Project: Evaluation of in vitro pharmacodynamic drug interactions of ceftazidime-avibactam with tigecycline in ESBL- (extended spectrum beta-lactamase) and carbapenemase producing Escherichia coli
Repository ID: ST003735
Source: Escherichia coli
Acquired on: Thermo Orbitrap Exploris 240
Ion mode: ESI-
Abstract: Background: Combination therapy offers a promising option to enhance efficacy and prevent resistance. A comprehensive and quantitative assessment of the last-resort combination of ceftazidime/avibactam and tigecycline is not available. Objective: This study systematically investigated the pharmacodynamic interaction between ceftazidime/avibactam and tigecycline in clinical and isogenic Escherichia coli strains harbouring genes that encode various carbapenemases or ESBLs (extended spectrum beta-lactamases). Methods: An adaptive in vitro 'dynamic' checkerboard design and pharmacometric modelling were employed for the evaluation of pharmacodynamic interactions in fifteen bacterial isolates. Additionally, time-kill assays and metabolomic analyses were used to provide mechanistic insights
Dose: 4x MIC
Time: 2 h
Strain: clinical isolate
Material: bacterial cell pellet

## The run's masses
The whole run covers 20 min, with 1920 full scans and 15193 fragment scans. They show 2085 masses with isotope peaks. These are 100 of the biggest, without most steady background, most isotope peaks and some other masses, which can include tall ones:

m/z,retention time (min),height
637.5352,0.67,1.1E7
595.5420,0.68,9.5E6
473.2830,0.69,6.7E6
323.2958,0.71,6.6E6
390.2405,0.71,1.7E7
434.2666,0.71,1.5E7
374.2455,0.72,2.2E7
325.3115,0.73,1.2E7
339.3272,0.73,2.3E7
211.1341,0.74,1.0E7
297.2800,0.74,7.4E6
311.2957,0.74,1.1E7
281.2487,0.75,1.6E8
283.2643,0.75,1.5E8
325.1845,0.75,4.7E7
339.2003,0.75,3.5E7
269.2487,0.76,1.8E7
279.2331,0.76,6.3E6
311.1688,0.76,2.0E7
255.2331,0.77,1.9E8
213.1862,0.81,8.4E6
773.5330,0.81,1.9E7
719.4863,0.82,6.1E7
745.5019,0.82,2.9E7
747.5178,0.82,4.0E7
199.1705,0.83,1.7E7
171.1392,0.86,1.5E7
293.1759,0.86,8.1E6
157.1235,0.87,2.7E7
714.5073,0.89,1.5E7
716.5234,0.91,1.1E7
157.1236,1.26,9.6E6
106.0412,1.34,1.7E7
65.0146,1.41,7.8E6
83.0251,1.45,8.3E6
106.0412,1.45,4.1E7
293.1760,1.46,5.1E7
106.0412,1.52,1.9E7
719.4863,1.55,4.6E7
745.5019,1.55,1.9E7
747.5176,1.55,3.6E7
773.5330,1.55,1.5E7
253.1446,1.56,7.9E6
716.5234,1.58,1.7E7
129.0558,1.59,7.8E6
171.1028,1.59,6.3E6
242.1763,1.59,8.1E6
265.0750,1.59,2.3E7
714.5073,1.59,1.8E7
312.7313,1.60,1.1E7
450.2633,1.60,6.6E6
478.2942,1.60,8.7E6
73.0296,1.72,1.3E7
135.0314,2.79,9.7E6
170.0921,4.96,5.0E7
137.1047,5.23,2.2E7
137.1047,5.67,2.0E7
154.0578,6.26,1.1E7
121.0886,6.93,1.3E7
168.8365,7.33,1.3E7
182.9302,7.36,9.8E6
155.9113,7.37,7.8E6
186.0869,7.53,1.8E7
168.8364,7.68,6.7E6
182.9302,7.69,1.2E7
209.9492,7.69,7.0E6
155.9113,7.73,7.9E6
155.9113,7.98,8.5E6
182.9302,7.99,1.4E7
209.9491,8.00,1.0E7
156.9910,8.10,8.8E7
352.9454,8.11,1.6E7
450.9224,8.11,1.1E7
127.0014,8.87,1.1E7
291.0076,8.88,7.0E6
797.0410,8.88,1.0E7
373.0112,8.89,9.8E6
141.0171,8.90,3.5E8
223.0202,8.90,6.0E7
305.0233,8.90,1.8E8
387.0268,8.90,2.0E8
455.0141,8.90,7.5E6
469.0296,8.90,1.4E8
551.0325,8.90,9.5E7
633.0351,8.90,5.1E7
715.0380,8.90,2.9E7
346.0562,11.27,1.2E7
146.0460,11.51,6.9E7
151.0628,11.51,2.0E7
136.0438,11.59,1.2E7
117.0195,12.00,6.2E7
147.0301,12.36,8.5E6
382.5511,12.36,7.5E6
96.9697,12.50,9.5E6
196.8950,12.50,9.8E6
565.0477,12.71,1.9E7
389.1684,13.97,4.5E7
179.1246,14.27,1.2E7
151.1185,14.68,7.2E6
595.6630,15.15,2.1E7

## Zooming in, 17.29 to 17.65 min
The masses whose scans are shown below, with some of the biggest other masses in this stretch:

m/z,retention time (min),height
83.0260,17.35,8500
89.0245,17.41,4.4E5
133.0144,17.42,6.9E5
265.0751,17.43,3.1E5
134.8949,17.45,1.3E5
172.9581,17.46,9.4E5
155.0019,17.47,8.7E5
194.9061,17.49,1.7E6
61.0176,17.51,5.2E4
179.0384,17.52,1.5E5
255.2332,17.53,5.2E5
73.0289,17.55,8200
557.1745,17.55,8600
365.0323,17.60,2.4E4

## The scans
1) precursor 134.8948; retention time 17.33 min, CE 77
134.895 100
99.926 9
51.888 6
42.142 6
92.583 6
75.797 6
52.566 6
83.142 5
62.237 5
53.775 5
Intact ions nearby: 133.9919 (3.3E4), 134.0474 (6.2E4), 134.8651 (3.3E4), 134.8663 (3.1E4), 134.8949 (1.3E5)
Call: Likely inorganic or metal-containing ion. A better scan would help confirm this.

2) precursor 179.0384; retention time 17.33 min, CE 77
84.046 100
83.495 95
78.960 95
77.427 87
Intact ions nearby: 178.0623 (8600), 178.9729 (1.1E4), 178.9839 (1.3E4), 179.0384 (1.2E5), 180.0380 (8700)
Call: Tentative composition C6H11O4S-. A better scan would help confirm this. Much of the strong signal is not assigned to this ion.

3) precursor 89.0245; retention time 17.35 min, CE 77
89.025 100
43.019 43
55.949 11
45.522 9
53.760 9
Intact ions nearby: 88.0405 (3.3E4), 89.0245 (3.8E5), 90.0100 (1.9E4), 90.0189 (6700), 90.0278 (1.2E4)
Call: The ion is C3H5O3-. A better scan would help confirm this.
Peaks: 89.025 C3H5O3- precursor; 43.019 C2H3O-

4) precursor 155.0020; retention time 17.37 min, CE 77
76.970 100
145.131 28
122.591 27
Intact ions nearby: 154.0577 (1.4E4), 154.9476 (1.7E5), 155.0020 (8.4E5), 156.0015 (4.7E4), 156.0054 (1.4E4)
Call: Tentative composition C3H7O5S-. A better scan would help confirm this.
Peaks: 76.970 CHO2S-
Structure candidates for C3H8O5S [M-H]-, most likely first: methyl 2,2-dihydroxyethanesulfonate, COS(=O)(=O)CC(O)O, p=10%; 2-hydroxypropan-2-yl hydrogen sulfate, CC(C)(O)OS(=O)(=O)O, p=3%; something else, p=87%

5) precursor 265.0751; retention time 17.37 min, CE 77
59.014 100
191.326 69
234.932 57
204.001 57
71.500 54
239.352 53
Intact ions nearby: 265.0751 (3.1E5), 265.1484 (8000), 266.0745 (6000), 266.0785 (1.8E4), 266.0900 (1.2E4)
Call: Tentative composition C10H17O6S-. A better scan would help confirm this. Much of the strong signal is not assigned to this ion.

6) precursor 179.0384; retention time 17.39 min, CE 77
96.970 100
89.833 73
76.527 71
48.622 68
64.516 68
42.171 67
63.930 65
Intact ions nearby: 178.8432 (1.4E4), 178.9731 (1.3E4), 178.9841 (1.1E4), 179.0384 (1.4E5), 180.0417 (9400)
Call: Tentative composition C6H11O4S-. A better scan would help confirm this. Much of the strong signal is not assigned to this ion.

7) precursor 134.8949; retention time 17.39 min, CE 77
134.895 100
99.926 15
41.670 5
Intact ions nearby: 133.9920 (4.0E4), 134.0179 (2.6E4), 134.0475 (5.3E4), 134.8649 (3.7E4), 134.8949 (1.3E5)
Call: Likely inorganic or metal-containing ion. A better scan would help confirm this.

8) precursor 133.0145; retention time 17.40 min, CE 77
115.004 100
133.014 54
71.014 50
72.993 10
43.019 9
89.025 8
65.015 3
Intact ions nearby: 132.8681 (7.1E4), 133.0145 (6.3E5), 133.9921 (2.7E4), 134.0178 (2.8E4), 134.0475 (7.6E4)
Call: [M-H]- of Malic acid (C4H6O5); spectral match. OC(=O)CC(O)C(=O)O. Class: Organic acids and derivatives / Hydroxy acids and derivatives.
Peaks: 133.014 C4H5O5- precursor; 115.004 C4H3O4-; 89.025 C3H5O3-; 72.993 C2HO3-; 71.014 C3H3O2-; 43.019 C2H3O-

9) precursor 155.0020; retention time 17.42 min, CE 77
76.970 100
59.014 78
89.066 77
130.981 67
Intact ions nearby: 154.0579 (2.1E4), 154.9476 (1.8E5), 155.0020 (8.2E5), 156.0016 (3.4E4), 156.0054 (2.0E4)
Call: The ion is C3H7O5S-.
Peaks: 76.970 CHO2S-; 59.014 C2H3O2-

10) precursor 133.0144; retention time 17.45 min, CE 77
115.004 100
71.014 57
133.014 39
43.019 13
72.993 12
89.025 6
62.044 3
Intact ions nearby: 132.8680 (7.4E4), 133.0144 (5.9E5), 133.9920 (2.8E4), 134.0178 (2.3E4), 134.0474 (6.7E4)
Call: Level 2: Malic acid | C4H6O5 | [M-H]- | O=C(O)CC(O)C(=O)O.
Peaks: 133.014 C4H5O5- precursor; 115.004 C4H3O4-; 89.025 C3H5O3-; 72.993 C2HO3-; 71.014 C3H3O2-; 43.019 C2H3O-

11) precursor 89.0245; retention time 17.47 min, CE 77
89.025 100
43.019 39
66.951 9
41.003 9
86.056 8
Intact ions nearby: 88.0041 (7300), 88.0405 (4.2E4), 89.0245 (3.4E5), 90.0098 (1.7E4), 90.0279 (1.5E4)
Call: The ion is C3H5O3-.
Peaks: 89.025 C3H5O3- precursor; 43.019 C2H3O-; 41.003 C2HO-

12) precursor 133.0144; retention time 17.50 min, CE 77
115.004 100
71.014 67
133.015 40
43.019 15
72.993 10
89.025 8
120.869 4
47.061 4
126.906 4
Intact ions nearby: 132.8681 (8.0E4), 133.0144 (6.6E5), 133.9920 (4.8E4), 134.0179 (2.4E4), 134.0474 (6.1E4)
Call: [M-H]-, C4H6O5, O=C(O)CC(O)C(=O)O, Malic acid [level 2] A positional isomer or stereoisomer could give the same spectrum. Compound class: Hydroxy acids and derivatives.
Peaks: 133.015 C4H5O5- precursor; 115.004 C4H3O4-; 89.025 C3H5O3-; 72.993 C2HO3-; 71.014 C3H3O2-; 43.019 C2H3O-

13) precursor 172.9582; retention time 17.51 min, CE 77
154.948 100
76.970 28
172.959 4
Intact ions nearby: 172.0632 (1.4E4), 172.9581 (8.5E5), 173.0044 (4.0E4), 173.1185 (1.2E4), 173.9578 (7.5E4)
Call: Tentative composition C2H5O5S2-. Another ion of the same compound would help confirm this.
Peaks: 172.959 C2H5O5S2- precursor; 154.948 C2H3O4S2-; 76.970 CHO2S-

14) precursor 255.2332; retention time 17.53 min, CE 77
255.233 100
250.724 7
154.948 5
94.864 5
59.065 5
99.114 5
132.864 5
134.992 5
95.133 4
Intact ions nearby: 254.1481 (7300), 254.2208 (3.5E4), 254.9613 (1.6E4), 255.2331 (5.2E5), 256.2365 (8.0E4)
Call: Tentative composition C16H31O2-.

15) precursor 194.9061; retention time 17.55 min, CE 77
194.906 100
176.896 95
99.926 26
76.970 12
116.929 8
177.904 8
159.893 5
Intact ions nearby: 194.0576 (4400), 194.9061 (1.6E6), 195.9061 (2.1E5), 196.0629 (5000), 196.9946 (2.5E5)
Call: Likely inorganic or metal-containing ion.

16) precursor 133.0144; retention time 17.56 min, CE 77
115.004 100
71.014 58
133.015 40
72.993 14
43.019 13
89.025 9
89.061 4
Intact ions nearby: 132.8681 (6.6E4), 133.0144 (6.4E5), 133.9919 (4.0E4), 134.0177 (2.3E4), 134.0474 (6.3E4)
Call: Malic acid, C4H6O5, [M-H]-, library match (level 2). SMILES O=C(O)CC(O)C(=O)O.
Peaks: 133.015 C4H5O5- precursor; 115.004 C4H3O4-; 89.025 C3H5O3-; 72.993 C2HO3-; 71.014 C3H3O2-; 43.019 C2H3O-

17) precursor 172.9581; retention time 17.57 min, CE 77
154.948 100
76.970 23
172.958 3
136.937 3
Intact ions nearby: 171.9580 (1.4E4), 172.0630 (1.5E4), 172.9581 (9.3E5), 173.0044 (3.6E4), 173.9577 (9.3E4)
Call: Tentative composition C2H5O5S2-. Another ion of the same compound would help confirm this.
Peaks: 172.958 C2H5O5S2- precursor; 154.948 C2H3O4S2-; 76.970 CHO2S-

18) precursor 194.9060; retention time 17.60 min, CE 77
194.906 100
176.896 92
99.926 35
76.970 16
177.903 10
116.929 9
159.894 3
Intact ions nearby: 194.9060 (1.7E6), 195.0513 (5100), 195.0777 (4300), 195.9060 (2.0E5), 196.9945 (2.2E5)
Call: Likely inorganic or metal-containing ion.

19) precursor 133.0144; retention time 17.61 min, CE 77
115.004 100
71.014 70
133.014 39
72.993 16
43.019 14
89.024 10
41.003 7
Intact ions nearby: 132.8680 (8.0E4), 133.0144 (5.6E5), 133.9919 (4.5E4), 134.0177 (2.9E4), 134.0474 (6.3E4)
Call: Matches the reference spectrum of Malic acid. Formula C4H6O5, ion [M-H]-, structure O=C(O)CC(O)C(=O)O. Isomers are not excluded.
Peaks: 133.014 C4H5O5- precursor; 115.004 C4H3O4-; 89.024 C3H5O3-; 72.993 C2HO3-; 71.014 C3H3O2-; 43.019 C2H3O-; 41.003 C2HO-

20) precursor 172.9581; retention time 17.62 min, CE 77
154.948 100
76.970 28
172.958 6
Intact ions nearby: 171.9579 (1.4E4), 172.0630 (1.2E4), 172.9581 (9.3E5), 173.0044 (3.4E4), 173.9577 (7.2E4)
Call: Tentative composition C2H5O5S2-. Another ion of the same compound would help confirm this.
Peaks: 172.958 C2H5O5S2- precursor; 154.948 C2H3O4S2-; 76.970 CHO2S-

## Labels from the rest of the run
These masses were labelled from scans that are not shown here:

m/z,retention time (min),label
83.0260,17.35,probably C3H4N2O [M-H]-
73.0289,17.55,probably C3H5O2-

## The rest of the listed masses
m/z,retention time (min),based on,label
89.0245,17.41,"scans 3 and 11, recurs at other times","probably C3H5O3- (perhaps background, or a peak's tail)"
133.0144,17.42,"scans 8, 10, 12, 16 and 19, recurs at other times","putatively Malic acid, C4H6O5 [M-H]- (perhaps background, or a peak's tail)"
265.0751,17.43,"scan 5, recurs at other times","tentatively C10H17O6S- (the spectrum may be mixed) (perhaps background, or a peak's tail)"
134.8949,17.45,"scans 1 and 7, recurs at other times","probably an inorganic or metal-containing ion (perhaps background, or a peak's tail)"
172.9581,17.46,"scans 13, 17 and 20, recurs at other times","tentatively C2H5O5S2- (perhaps background, or a peak's tail)"
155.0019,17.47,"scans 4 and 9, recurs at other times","tentatively C3H7O5S- (perhaps background, or a peak's tail)"
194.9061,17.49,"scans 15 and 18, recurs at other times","probably an inorganic or metal-containing ion (perhaps background, or a peak's tail)"
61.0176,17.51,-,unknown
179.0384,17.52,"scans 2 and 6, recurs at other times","tentatively C6H11O4S- (the spectrum may be mixed) (perhaps background, or a peak's tail)"
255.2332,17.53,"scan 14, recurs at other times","tentatively C16H31O2- (perhaps background, or a peak's tail)"
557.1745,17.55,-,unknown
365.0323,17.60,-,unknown